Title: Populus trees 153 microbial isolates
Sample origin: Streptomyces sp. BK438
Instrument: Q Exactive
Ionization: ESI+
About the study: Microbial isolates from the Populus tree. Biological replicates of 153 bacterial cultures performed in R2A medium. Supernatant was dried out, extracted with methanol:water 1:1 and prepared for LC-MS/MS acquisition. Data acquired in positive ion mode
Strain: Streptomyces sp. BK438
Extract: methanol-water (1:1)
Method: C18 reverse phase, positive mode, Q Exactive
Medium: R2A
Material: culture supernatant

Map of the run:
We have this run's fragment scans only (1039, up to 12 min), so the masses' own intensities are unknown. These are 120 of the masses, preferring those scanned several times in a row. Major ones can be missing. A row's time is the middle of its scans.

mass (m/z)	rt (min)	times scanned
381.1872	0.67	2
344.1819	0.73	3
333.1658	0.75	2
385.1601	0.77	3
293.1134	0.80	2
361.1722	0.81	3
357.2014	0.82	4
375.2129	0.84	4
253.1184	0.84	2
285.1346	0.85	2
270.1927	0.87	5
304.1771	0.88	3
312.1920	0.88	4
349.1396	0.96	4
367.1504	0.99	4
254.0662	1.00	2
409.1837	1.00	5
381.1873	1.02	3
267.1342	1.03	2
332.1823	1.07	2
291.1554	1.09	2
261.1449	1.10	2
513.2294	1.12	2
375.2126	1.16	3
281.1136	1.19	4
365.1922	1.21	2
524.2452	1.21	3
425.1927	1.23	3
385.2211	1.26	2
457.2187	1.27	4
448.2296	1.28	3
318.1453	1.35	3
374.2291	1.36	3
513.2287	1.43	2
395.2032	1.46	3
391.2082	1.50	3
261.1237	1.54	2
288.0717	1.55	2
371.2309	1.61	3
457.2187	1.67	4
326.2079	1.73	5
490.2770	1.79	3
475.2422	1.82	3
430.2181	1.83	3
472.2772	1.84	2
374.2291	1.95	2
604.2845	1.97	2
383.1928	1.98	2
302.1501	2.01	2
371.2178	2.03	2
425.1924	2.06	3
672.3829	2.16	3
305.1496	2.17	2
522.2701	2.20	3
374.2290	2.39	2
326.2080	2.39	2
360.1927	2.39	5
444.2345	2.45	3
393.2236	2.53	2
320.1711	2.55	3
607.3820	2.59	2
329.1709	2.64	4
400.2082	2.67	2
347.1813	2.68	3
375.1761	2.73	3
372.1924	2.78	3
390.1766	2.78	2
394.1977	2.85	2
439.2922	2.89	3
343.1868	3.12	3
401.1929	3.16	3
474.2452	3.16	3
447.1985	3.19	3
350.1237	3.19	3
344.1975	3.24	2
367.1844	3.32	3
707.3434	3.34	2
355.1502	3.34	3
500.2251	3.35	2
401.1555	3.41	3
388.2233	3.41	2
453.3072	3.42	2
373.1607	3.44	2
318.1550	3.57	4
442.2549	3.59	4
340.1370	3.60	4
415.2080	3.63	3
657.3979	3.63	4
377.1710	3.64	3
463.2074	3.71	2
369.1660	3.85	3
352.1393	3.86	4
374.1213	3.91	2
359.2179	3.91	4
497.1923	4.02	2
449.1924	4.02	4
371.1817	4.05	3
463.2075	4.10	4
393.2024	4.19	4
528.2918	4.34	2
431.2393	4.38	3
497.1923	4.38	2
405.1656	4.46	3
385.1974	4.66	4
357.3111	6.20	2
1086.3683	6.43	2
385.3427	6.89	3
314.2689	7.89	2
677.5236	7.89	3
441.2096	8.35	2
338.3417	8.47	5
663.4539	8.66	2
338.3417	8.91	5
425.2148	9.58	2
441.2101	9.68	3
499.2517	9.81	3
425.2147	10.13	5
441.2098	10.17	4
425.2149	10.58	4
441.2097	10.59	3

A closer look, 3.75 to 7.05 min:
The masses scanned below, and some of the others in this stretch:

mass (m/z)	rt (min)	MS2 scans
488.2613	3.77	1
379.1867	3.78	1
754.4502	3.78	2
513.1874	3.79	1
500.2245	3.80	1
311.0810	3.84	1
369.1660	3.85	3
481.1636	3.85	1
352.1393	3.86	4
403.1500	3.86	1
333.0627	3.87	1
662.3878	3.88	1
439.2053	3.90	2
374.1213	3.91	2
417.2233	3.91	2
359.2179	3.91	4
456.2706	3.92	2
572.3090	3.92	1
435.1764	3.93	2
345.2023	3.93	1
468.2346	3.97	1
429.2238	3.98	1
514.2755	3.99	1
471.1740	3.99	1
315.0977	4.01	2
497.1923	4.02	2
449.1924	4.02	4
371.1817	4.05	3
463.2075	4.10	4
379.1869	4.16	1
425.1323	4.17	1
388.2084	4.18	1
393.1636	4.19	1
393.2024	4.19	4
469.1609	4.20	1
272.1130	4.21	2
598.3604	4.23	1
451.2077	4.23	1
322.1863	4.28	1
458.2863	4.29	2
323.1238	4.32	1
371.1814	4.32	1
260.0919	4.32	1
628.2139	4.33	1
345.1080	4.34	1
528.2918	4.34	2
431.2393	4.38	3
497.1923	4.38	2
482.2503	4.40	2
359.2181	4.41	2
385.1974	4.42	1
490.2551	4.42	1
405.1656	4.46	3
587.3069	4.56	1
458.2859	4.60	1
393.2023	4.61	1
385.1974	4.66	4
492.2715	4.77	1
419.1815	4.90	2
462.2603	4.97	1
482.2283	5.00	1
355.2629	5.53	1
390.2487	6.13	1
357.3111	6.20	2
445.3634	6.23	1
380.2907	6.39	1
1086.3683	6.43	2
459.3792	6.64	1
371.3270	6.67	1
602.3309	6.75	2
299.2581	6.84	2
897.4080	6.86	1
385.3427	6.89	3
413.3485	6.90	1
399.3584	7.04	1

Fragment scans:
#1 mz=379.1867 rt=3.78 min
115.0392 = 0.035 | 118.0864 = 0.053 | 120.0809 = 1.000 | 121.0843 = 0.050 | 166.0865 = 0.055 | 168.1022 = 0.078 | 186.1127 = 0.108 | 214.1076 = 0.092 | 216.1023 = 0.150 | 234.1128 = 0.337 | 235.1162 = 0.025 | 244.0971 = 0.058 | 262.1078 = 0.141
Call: Ion C19H27N2O6+, likely [M+H]+ of C19H26N2O6; structure open. (p = 1.00). Class: Carboxylic acids and derivatives.
Annotated peaks: 262.1078 = C14H16NO4+ (loss of C5H11NO2) | 244.0971 = C14H14NO3+ (loss of C5H13NO3) | 234.1128 = C13H16NO3+ (loss of C6H11NO3) | 216.1023 = C13H14NO2+ (loss of C6H13NO4) | 214.1076 = C10H16NO4+ (loss of C9H11NO2) | 186.1127 = C9H16NO3+ (loss of C10H11NO3) | 168.1022 = C9H14NO2+ | 166.0865 = C9H12NO2+ | 118.0864 = C5H12NO2+

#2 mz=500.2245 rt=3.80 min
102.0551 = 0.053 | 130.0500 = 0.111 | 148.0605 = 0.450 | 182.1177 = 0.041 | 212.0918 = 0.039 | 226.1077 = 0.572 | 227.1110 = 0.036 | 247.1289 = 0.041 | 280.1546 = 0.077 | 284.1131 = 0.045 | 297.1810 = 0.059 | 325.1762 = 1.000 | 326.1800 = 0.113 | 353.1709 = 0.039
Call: Tentative formulas, best first: C22H34N3O10+, score 0.48. Low-mass fragments fit 148.0605 C5H10NO4+, 130.0500 C5H8NO3+, 102.0551 C4H8NO2+.

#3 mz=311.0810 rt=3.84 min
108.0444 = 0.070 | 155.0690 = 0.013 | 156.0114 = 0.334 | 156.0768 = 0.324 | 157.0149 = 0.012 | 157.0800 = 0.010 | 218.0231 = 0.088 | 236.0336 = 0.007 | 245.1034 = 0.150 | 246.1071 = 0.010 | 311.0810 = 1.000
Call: [M+H]+, C12H14N4O4S, COc1cc(NS(=O)(=O)c2ccc(N)cc2)nc(OC)n1, Sulfadimethoxine [level 2]. (Benzenoids / Benzene and substituted derivatives).
Annotated peaks: 311.0810 = C12H15N4O4S+ precursor | 245.1034 = C12H13N4O2+ (loss of H2O2S) | 218.0231 = C6H8N3O4S+ from *S(=O)(=O)Nc1cc(OC)nc(OC)n1 | 156.0768 = C6H10N3O2+ from *Nc1cc(OC)nc(OC)n1 | 156.0114 = C6H6NO2S+ from *S(=O)(=O)c1ccc(N)cc1 | 108.0444 = C6H6NO+

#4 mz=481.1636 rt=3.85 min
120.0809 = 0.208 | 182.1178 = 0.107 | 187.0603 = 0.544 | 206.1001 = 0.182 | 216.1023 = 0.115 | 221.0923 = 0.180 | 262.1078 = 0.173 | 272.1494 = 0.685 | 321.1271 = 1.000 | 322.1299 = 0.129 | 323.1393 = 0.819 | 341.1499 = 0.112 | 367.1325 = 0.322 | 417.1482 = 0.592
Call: Ion C22H29N2O8S+, likely [M+H]+ of C22H28N2O8S; structure open. (p = 0.90).
Annotated peaks: 417.1482 = C21H25N2O5S+ (loss of CH2O2 + H2O) | 367.1325 = C17H23N2O5S+ (loss of C5H6O3) | 341.1499 = C19H21N2O4+ (loss of C3H8O4S) | 323.1393 = C19H19N2O3+ | 321.1271 = C16H21N2O3S+ (loss of C6H8O5) | 272.1494 = C13H22NO5+ | 262.1078 = C14H16NO4+ | 221.0923 = C11H13N2O3+ | 216.1023 = C13H14NO2+ | 206.1001 = C12H16NS+ | 187.0603 = C8H11O5+ | 182.1178 = C10H16NO2+

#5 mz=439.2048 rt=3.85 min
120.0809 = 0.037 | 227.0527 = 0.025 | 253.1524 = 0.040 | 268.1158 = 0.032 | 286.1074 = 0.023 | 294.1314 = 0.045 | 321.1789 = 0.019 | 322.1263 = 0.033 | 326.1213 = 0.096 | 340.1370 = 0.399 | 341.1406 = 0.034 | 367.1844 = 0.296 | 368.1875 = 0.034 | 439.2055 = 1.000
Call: Ion C19H32N2NaO8+, likely [M+Na]+ of C19H32N2O8; structure open. Another ion of the same compound would help confirm this. (p = 0.83).
Annotated peaks: 439.2055 = C19H32N2NaO8+ precursor | 367.1844 = C16H28N2NaO6+ (loss of C3H4O2) | 340.1370 = C14H23NNaO7+ (loss of C5H9NO) | 326.1213 = C13H21NNaO7+ (loss of C6H11NO) | 322.1263 = C14H21NNaO6+ (loss of C5H11NO2) | 321.1789 = C15H26N2NaO4+ (loss of C4H6O4) | 294.1314 = C13H21NNaO5+ (loss of C6H11NO3) | 286.1074 = C16H16NO4+ | 268.1158 = C11H19NNaO5+ (loss of C8H13NO3) | 253.1524 = C11H22N2NaO3+ (loss of C8H10O5) | 227.0527 = C8H12NaO6+

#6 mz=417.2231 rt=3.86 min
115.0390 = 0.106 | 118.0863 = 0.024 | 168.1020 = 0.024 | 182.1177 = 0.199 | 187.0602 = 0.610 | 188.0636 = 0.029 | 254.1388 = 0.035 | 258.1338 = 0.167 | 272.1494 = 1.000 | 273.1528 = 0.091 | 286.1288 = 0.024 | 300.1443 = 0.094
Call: Comes out with scan 5, and together they fit one molecule, C19H32N2O8, as [M+Na]+ there and [M+H]+ here. So this ion is probably C19H33N2O8+.
Annotated peaks: 300.1443 = C14H22NO6+ (loss of C5H11NO2) | 272.1494 = C13H22NO5+ (loss of C6H11NO3) | 258.1338 = C12H20NO5+ (loss of C7H13NO3) | 187.0602 = C8H11O5+ | 182.1177 = C10H16NO2+ | 115.0390 = C5H7O3+

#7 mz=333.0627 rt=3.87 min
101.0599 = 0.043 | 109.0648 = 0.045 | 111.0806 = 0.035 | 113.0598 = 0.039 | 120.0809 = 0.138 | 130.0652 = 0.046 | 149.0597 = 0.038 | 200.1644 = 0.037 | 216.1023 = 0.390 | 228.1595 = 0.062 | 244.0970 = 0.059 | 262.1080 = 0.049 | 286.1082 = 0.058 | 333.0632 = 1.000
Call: Elutes with scan 3, and together they fit one molecule, C12H14N4O4S, as [M+H]+ there and [M+Na]+ here. The ion is then C12H14N4NaO4S+.

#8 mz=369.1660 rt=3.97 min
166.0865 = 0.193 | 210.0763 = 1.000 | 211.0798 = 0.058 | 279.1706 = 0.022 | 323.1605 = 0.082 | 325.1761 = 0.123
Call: Ion C17H25N2O7+, likely [M+H]+ of C17H24N2O7; structure open. (p = 0.89). Class: Carboxylic acids and derivatives.
Annotated peaks: 325.1761 = C16H25N2O5+ (loss of CO2) | 323.1605 = C16H23N2O5+ (loss of CH2O2) | 210.0763 = C10H12NO4+ (loss of C7H13NO3) | 166.0865 = C9H12NO2+

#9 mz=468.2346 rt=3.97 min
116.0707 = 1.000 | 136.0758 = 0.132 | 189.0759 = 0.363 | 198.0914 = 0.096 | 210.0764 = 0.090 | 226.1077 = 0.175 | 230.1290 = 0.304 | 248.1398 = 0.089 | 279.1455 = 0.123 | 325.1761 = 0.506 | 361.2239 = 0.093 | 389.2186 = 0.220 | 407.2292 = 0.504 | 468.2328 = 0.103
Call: Ion C22H34N3O8+, likely [M+H]+ of C22H33N3O8; structure open. A better scan would help confirm this. (p = 0.78).
Annotated peaks: 468.2328 = C22H34N3O8+ precursor | 325.1761 = C16H25N2O5+ (loss of C6H9NO3) | 248.1398 = C13H18N3O2+ | 230.1290 = C13H16N3O+ | 226.1077 = C11H16NO4+ | 210.0764 = C10H12NO4+ | 198.0914 = C13H12NO+ | 189.0759 = C8H13O5+ | 136.0758 = C8H10NO+ | 116.0707 = C5H10NO2+

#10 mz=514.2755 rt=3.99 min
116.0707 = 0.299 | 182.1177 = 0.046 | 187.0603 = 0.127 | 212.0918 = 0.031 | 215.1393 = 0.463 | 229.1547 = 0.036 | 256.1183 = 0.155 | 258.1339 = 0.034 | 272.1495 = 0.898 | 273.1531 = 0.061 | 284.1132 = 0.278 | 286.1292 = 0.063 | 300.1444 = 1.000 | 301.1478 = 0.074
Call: Tentative formulas, best first: C24H40N3O9+, score 0.19. Low-mass fragments fit 116.0707 C5H10NO2+.

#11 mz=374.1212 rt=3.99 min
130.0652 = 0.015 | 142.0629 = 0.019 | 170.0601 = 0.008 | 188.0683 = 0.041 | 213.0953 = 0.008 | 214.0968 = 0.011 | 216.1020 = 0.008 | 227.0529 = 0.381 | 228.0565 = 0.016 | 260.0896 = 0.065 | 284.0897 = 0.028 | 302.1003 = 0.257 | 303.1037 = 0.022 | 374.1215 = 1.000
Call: Ion C17H21NNaO7+, likely [M+Na]+ of C17H21NO7; structure open. (p = 0.97). Class: Carboxylic acids and derivatives.
Annotated peaks: 374.1215 = C17H21NNaO7+ precursor | 302.1003 = C14H17NNaO5+ (loss of C3H4O2) | 284.0897 = C14H15NNaO4+ (loss of C3H6O3) | 260.0896 = C12H15NNaO4+ (loss of C5H6O3) | 227.0529 = C8H12NaO6+ (loss of C9H9NO) | 188.0683 = C9H11NNaO2+ (loss of C8H10O5) | 142.0629 = C8H9NNa+

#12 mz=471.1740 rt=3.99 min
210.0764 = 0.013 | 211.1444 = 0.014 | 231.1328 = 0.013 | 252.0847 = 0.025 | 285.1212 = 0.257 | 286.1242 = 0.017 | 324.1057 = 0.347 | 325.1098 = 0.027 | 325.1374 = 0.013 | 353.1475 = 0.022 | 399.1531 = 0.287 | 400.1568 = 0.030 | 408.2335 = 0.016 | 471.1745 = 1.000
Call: Ion C22H28N2NaO8+, likely [M+Na]+ of C22H28N2O8; structure open. (p = 0.98).
Annotated peaks: 471.1745 = C22H28N2NaO8+ precursor | 399.1531 = C19H24N2NaO6+ (loss of C3H4O2) | 353.1475 = C18H22N2NaO4+ (loss of C4H6O4) | 324.1057 = C13H19NNaO7+ (loss of C9H9NO) | 285.1212 = C14H18N2NaO3+ (loss of C8H10O5) | 252.0847 = C10H15NNaO5+

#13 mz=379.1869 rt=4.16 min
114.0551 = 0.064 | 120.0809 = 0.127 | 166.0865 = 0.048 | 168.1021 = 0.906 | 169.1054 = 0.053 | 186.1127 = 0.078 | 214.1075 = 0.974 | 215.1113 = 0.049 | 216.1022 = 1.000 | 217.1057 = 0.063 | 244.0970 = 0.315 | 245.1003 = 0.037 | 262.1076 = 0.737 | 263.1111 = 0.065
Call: Ion C19H27N2O6+, likely [M+H]+ of C19H26N2O6; structure open. (p = 0.87). Class: Carboxylic acids and derivatives.
Annotated peaks: 262.1076 = C14H16NO4+ (loss of C5H11NO2) | 244.0970 = C14H14NO3+ (loss of C5H13NO3) | 216.1022 = C13H14NO2+ (loss of C6H13NO4) | 214.1075 = C10H16NO4+ (loss of C9H11NO2) | 186.1127 = C9H16NO3+ (loss of C10H11NO3) | 168.1021 = C9H14NO2+ | 166.0865 = C9H12NO2+ | 114.0551 = C5H8NO2+

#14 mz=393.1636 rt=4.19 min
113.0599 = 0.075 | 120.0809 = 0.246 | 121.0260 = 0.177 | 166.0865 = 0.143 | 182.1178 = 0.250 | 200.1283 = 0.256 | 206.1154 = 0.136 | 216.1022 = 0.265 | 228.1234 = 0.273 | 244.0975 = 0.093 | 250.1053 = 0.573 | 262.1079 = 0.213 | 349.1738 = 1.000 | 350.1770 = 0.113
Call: Best ion formula, uncertain: C17H26N2NaO7+. Another ion of the same compound would help confirm this. (p = 0.59).
Annotated peaks: 349.1738 = C16H26N2NaO5+ (loss of CO2) | 262.1079 = C14H16NO4+ | 250.1053 = C11H17NNaO4+ (loss of C6H9NO3) | 244.0975 = C14H14NO3+ | 228.1234 = C11H18NO4+ (loss of C6H8NNaO3) | 216.1022 = C13H14NO2+ | 206.1154 = C10H17NNaO2+ (loss of C7H9NO5) | 200.1283 = C10H18NO3+ (loss of C7H8NNaO4) | 182.1178 = C10H16NO2+ | 166.0865 = C9H12NO2+ | 121.0260 = C5H6NaO2+ | 113.0599 = C6H9O2+

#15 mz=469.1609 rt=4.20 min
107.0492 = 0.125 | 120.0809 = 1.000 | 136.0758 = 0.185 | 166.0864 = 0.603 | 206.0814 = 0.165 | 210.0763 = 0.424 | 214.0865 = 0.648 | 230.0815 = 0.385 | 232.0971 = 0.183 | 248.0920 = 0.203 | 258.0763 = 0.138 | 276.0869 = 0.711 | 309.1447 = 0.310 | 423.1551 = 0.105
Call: Tentative formulas, best first: C24H25N2O8+, score 0.86. If C24H25N2O8+: peaks explained: 423.1551 C23H23N2O6+, 276.0869 C14H14NO5+, 258.0763 C14H12NO4+, 248.0920 C13H14NO4+, 232.0971 C13H14NO3+, 230.0815 C13H12NO3+, 214.0865 C13H12NO2+, 210.0763 C10H12NO4+, 206.0814 C11H12NO3+, 166.0864 C9H12NO2+, 136.0758 C8H10NO+, 107.0492 C7H7O+. Losses from the precursor: CH2O2 to 423.1551.

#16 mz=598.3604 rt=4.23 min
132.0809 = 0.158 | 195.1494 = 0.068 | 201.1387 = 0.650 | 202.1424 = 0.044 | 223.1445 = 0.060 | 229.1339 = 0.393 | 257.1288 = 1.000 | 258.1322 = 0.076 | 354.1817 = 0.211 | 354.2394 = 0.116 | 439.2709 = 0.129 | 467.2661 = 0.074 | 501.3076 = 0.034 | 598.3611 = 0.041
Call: Ion C32H48N5O6+, likely [M+H]+ of C32H47N5O6; structure open. (p = 0.79). Class: Carboxylic acids and derivatives.
Annotated peaks: 598.3611 = C32H48N5O6+ precursor | 467.2661 = C26H35N4O4+ (loss of C6H13NO2) | 439.2709 = C25H35N4O3+ (loss of C7H13NO3) | 354.2394 = C18H32N3O4+ | 354.1817 = C20H24N3O3+ | 257.1288 = C15H17N2O2+ | 229.1339 = C14H17N2O+ | 223.1445 = C12H19N2O2+ | 201.1387 = C13H17N2+ | 195.1494 = C11H19N2O+ | 132.0809 = C9H10N+

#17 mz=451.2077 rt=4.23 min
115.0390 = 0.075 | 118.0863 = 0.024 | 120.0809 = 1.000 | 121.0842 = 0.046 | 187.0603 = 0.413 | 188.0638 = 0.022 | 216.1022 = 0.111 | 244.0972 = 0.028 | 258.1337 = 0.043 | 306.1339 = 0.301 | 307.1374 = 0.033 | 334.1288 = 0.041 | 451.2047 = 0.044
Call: Ion C22H31N2O8+, likely [M+H]+ of C22H30N2O8; structure open. (p = 0.92). Class: Carboxylic acids and derivatives. A better scan would help confirm this.
Annotated peaks: 451.2047 = C22H31N2O8+ precursor | 334.1288 = C17H20NO6+ (loss of C5H11NO2) | 306.1339 = C16H20NO5+ (loss of C6H11NO3) | 258.1337 = C12H20NO5+ (loss of C10H11NO3) | 216.1022 = C13H14NO2+ | 187.0603 = C8H11O5+ | 115.0390 = C5H7O3+

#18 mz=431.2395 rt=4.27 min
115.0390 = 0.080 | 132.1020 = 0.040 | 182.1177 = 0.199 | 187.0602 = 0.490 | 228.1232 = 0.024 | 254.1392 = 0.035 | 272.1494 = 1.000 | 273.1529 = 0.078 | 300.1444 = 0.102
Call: Ion C20H35N2O8+, likely [M+H]+ of C20H34N2O8; structure open. (p = 0.74).
Annotated peaks: 300.1444 = C14H22NO6+ (loss of C6H13NO2) | 272.1494 = C13H22NO5+ (loss of C7H13NO3) | 187.0602 = C8H11O5+ | 182.1177 = C10H16NO2+ | 132.1020 = C6H14NO2+ | 115.0390 = C5H7O3+

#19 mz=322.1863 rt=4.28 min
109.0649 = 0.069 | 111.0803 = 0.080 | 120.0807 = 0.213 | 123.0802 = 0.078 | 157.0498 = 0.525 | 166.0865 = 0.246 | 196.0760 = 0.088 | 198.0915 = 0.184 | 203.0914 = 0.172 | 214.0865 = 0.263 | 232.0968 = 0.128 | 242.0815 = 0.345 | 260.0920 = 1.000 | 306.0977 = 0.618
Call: Ion formula C14H28NO7+; adduct and structure open. A better scan would help confirm this. Much of the strong signal is not assigned to this ion.

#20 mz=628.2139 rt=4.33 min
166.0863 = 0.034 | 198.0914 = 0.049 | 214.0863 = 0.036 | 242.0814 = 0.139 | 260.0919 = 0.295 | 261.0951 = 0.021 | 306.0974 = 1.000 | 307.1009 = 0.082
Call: Best ion formula, uncertain: C30H34N3O12+. Another ion of the same compound would help confirm this. (p = 0.72).
Annotated peaks: 306.0974 = C15H16NO6+ | 260.0919 = C14H14NO4+ | 242.0814 = C14H12NO3+ | 198.0914 = C13H12NO+

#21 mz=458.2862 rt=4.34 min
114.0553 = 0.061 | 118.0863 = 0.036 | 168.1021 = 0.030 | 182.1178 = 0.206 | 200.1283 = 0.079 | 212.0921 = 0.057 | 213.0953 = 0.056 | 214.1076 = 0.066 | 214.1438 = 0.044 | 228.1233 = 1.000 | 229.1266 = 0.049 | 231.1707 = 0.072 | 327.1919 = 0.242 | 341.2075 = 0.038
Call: Ion C22H40N3O7+, likely [M+H]+ of C22H39N3O7; structure open. (p = 0.88). Class: Carboxylic acids and derivatives.
Annotated peaks: 327.1919 = C16H27N2O5+ (loss of C6H13NO2) | 231.1707 = C11H23N2O3+ | 228.1233 = C11H18NO4+ | 214.1438 = C11H20NO3+ | 214.1076 = C10H16NO4+ | 212.0921 = C10H14NO4+ | 200.1283 = C10H18NO3+ | 182.1178 = C10H16NO2+ | 114.0553 = C5H8NO2+

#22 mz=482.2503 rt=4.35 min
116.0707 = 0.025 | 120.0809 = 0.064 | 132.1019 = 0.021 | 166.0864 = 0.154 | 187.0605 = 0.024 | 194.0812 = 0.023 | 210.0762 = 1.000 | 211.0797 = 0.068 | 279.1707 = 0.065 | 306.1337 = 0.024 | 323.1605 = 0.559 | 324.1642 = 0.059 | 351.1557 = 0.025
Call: Best ion formula, uncertain: C23H36N3O8+. Another ion of the same compound would help confirm this. (p = 0.63).
Annotated peaks: 323.1605 = C16H23N2O5+ (loss of C7H13NO3) | 279.1707 = C15H23N2O3+ | 210.0762 = C10H12NO4+ | 166.0864 = C9H12NO2+

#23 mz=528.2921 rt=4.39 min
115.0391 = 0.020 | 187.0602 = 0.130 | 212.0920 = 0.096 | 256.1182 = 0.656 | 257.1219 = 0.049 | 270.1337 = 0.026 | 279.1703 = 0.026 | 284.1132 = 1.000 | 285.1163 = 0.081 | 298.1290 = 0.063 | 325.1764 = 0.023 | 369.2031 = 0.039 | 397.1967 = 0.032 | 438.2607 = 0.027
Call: Tentative formulas, best first: C25H42N3O9+, score 0.19.

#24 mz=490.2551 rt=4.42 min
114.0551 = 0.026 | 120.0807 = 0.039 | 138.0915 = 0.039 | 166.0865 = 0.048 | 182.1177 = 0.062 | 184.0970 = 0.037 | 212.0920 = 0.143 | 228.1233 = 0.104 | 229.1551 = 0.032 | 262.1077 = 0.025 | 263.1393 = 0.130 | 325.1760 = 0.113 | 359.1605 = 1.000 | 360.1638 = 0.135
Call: Ion C25H36N3O7+, likely [M+H]+ of C25H35N3O7; structure open. (p = 0.89).
Annotated peaks: 359.1605 = C19H23N2O5+ (loss of C6H13NO2) | 325.1760 = C16H25N2O5+ (loss of C9H11NO2) | 263.1393 = C14H19N2O3+ | 228.1233 = C11H18NO4+ | 212.0920 = C10H14NO4+ | 182.1177 = C10H16NO2+ | 166.0865 = C9H12NO2+

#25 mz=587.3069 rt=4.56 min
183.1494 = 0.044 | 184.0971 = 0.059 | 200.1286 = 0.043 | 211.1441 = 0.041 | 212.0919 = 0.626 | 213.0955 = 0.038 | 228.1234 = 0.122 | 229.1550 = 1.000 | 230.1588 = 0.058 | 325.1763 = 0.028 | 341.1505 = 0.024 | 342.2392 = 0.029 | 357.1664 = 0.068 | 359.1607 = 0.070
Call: Tentative formulas, best first: C30H43N4O8+, score 0.19.

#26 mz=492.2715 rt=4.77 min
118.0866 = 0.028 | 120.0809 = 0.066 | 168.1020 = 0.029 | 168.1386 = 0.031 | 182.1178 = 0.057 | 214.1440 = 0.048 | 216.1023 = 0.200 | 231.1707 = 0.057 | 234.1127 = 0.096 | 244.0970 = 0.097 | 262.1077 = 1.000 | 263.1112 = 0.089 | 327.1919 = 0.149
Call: Tentative formulas, best first: C25H38N3O7+, score 0.12.

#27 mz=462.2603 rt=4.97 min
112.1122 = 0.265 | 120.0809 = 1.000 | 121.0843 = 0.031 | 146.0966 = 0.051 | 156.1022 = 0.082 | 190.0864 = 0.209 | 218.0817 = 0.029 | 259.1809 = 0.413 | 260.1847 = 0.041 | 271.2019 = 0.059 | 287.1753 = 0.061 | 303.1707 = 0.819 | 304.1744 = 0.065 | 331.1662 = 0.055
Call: Ion C24H36N3O6+, likely [M+H]+ of C24H35N3O6; structure open. (p = 0.87). Class: Carboxylic acids and derivatives.
Annotated peaks: 331.1662 = C18H23N2O4+ (loss of C6H13NO2) | 303.1707 = C17H23N2O3+ (loss of C7H13NO3) | 287.1753 = C17H23N2O2+ (loss of C7H13NO4) | 271.2019 = C14H27N2O3+ (loss of C10H9NO3) | 259.1809 = C16H23N2O+ | 190.0864 = C11H12NO2+ | 156.1022 = C8H14NO2+ | 146.0966 = C10H12N+ | 112.1122 = C7H14N+

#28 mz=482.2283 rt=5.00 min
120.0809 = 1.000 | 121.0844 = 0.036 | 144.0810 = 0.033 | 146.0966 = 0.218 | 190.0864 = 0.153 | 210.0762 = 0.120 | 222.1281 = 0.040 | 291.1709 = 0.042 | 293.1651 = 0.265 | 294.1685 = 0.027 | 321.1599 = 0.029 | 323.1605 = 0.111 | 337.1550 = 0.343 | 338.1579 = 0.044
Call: Ion C26H32N3O6+, likely [M+H]+ of C26H31N3O6; structure open. (p = 0.87).
Annotated peaks: 337.1550 = C20H21N2O3+ (loss of C6H11NO3) | 323.1605 = C16H23N2O5+ (loss of C10H9NO) | 293.1651 = C19H21N2O+ (loss of C7H11NO5) | 291.1709 = C16H23N2O3+ (loss of C10H9NO3) | 222.1281 = C16H16N+ | 210.0762 = C10H12NO4+ | 190.0864 = C11H12NO2+ | 146.0966 = C10H12N+

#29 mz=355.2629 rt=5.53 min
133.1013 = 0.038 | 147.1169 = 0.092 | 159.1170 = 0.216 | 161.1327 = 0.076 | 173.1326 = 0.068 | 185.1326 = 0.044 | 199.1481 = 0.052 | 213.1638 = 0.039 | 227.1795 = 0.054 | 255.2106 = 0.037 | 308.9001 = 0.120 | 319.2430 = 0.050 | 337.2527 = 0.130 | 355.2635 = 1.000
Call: Ion C24H35O2+, likely [M+H-2H2O]+ of C24H38O4; structure open. (p = 0.79). Class: Steroids and steroid derivatives.
Annotated peaks: 355.2635 = C24H35O2+ precursor | 337.2527 = C24H33O+ (loss of H2O) | 319.2430 = C24H31+ (loss of 2 H2O) | 255.2106 = C19H27+ (loss of C5H8O2) | 227.1795 = C17H23+ (loss of C7H12O2) | 213.1638 = C16H21+ (loss of C8H14O2) | 199.1481 = C15H19+ (loss of C9H16O2) | 185.1326 = C14H17+ (loss of C10H18O2) | 173.1326 = C13H17+ (loss of C11H18O2) | 161.1327 = C12H17+ (loss of C12H18O2) | 159.1170 = C12H15+ (loss of C12H20O2) | 147.1169 = C11H15+ | 133.1013 = C10H13+

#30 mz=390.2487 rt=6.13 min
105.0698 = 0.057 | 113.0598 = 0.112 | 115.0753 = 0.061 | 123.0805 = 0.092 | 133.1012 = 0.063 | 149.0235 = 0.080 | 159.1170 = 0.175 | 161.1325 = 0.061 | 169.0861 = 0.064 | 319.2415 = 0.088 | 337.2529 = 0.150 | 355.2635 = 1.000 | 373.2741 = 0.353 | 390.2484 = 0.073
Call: Best ion formula, uncertain: C19H36NO7+. A better scan would help confirm this. Much of the strong signal is not assigned to this ion.

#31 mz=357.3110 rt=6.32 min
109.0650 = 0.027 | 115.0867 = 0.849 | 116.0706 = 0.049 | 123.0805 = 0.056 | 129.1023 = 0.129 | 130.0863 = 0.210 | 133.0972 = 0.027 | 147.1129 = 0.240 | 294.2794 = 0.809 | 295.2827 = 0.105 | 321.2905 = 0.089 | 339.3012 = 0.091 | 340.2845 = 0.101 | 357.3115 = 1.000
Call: Tentatively Lys-C14:0, CCCCCCCCCCCCCC(=O)NC(CCCCN)C(=O)O or a related isomer (C20H40N2O3, [M+H]+). (p = 0.58). Class: Carboxylic acids and derivatives.
Annotated peaks: 357.3115 = C20H41N2O3+ precursor | 340.2845 = C20H38NO3+ (loss of NH3) | 339.3012 = C20H39N2O2+ (loss of H2O) | 321.2905 = C20H37N2O+ (loss of 2 H2O) | 294.2794 = C19H36NO+ (loss of CH5NO2) | 147.1129 = C6H15N2O2+ | 130.0863 = C6H12NO2+ | 123.0805 = C8H11O+ | 116.0706 = C5H10NO2+ | 115.0867 = C5H11N2O+

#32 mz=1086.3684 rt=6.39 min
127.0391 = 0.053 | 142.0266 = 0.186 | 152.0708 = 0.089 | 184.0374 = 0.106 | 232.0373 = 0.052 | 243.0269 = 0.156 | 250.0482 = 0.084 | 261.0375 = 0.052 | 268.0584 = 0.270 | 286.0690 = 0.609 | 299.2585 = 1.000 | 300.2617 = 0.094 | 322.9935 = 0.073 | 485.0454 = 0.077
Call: Low-mass fragments fit 152.0708 C8H10NO2+, 127.0391 C6H7O3+.

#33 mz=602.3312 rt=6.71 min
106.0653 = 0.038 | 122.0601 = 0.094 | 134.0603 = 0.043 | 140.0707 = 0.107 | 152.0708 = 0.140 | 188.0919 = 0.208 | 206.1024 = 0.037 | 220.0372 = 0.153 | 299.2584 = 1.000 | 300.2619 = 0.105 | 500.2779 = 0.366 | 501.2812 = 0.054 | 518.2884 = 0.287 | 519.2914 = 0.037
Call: Tentative formulas, best first: C26H53NO12P+, score 0.22. Low-mass fragments fit 152.0708 C8H10NO2+, 140.0707 C7H10NO2+, 122.0601 C7H8NO+.

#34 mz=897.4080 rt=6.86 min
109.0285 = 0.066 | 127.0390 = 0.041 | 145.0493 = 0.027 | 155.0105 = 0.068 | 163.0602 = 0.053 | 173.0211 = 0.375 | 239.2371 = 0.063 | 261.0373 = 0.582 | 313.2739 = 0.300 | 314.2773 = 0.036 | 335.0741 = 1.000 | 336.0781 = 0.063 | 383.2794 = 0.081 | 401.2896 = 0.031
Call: Best ion formula, uncertain: C37H70O22P+. (p = 0.61).
Annotated peaks: 383.2794 = C22H39O5+ | 335.0741 = C9H20O11P+ | 313.2739 = C19H37O3+ | 261.0373 = C6H14O9P+ | 239.2371 = C16H31O+ | 173.0211 = C3H10O6P+ | 163.0602 = C6H11O5+ | 155.0105 = C3H8O5P+ | 127.0390 = C6H7O3+ | 109.0285 = C6H5O2+
Ranked candidates for C37H69O22P [M+H]+: LPIM2(16:0/0:0), CCCCCCCCCCCCCCCC(=O)OCC(O)COP(=O)(O)OC1C(OC2OC(CO)C(O)C(O)C2O)C(O)C(O)C(O)C1OC1OC(CO)C(O)C(O)C1O: 0.37 | other: 0.63

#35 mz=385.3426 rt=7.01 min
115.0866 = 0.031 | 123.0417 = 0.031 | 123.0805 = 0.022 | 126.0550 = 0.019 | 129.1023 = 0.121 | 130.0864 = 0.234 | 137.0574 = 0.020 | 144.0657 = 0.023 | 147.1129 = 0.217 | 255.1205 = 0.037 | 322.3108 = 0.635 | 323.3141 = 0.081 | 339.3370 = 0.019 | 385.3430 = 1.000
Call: Ion C22H45N2O3+, likely [M+H]+ of C22H44N2O3; structure open. (p = 0.98). Class: Carboxylic acids and derivatives.
Annotated peaks: 385.3430 = C22H45N2O3+ precursor | 322.3108 = C21H40NO+ (loss of CH5NO2) | 147.1129 = C6H15N2O2+ | 130.0864 = C6H12NO2+ | 115.0866 = C5H11N2O+
Ranked candidates for C22H44N2O3 [M+H]+: 2-amino-6-(hexadecanoylamino)hexanoic acid, CCCCCCCCCCCCCCCC(=O)NCCCCC(N)C(=O)O: 0.09 | Lys-C16:0, CCCCCCCCCCCCCCCC(=O)NC(CCCCN)C(=O)O: 0.04 | other: 0.87

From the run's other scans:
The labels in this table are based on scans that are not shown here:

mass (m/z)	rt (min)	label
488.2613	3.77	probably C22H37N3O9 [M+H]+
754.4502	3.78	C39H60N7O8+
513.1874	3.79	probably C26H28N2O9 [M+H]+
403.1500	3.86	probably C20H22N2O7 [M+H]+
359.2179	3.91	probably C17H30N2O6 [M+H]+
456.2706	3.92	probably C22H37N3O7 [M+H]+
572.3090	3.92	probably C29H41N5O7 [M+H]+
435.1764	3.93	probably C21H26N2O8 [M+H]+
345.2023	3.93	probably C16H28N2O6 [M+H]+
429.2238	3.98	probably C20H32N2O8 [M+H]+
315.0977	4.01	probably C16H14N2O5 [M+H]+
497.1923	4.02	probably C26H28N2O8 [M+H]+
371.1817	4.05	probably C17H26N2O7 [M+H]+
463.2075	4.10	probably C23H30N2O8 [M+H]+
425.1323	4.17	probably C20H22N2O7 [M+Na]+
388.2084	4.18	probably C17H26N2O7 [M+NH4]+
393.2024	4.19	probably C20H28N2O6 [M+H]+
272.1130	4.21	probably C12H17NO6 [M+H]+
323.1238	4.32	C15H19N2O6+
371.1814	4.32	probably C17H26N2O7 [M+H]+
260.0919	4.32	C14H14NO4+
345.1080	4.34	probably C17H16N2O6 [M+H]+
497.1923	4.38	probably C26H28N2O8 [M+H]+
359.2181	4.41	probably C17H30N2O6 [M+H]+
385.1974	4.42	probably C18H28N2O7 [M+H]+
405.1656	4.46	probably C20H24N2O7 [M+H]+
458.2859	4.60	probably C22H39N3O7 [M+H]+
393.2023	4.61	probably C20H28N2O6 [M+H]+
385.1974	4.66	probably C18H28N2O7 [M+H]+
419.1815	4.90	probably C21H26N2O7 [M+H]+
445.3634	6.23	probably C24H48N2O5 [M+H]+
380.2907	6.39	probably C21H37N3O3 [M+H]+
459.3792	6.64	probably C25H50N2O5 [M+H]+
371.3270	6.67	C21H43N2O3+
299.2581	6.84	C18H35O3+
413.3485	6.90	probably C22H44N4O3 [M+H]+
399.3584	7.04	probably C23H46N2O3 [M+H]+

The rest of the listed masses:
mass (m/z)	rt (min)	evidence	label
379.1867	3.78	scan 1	probably C19H26N2O6 [M+H]+
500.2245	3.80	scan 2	no label
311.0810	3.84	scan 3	putatively Sulfadimethoxine, C12H14N4O4S [M+H]+, often an added standard
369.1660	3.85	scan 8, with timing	probably [M+NH4]+ of the molecule that gives 374.1213 (C17H21NO7)
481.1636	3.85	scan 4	probably C22H28N2O8S [M+H]+
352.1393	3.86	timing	probably [M+H]+ of the molecule that gives 374.1213 (C17H21NO7)
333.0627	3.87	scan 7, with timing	probably [M+Na]+ of the molecule that gives 311.0810 (putatively Sulfadimethoxine), often an added standard
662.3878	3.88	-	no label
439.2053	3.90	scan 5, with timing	probably [M+Na]+ of the molecule that gives 417.2233 (C19H32N2O8)
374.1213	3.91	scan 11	probably C17H21NO7 [M+Na]+
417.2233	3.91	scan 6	probably C19H32N2O8 [M+H]+
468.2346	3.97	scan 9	probably C22H33N3O8 [M+H]+
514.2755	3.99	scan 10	no label
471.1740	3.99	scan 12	probably C22H28N2O8 [M+Na]+
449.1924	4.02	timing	probably [M+H]+ of the molecule that gives 471.1740 (C22H28N2O8)
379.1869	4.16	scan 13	probably C19H26N2O6 [M+H]+
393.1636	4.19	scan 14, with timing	probably [M+Na]+ of the molecule that gives 388.2084 (C17H26N2O7)
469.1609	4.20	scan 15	no label
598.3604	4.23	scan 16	probably C32H47N5O6 [M+H]+
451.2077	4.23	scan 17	probably C22H30N2O8 [M+H]+
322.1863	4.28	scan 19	probably C14H28NO7+ (the spectrum may be mixed)
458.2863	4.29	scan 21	probably C22H39N3O7 [M+H]+
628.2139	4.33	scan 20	tentatively C30H34N3O12+
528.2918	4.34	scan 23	no label
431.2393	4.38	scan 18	probably C20H34N2O8 [M+H]+
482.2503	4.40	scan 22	tentatively C23H36N3O8+
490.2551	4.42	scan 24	probably C25H35N3O7 [M+H]+
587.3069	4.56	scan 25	no label
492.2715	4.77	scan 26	no label
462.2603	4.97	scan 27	probably C24H35N3O6 [M+H]+
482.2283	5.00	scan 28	probably C26H31N3O6 [M+H]+
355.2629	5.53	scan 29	probably C24H38O4 [M+H-2H2O]+
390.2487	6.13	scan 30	tentatively C19H36NO7+ (the spectrum may be mixed)
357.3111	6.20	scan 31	tentatively Lys-C14:0 or an isomer, C20H40N2O3 [M+H]+
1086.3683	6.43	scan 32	no label
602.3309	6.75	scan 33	no label
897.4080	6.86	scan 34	tentatively C37H70O22P+
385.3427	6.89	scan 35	probably C22H44N2O3 [M+H]+

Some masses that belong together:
- At 3.84 min, 2 masses probably come from one molecule, putatively Sulfadimethoxine (C12H14N4O4S), often an added standard: 311.0810 [M+H]+ and 333.0627 [M+Na]+.
- At 3.91 min, 3 masses probably come from one molecule, C17H21NO7: 374.1213 [M+Na]+, 352.1393 [M+H]+ and 369.1660 [M+NH4]+.
- At 3.91 min, 2 masses probably come from one molecule, C19H32N2O8: 417.2233 [M+H]+ and 439.2053 [M+Na]+.
- At 3.99 min, 2 masses probably come from one molecule, C22H28N2O8: 471.1740 [M+Na]+ and 449.1924 [M+H]+.
- At 4.18 min, 2 masses probably come from one molecule, C17H26N2O7: 388.2084 [M+NH4]+ and 393.1636 [M+Na]+.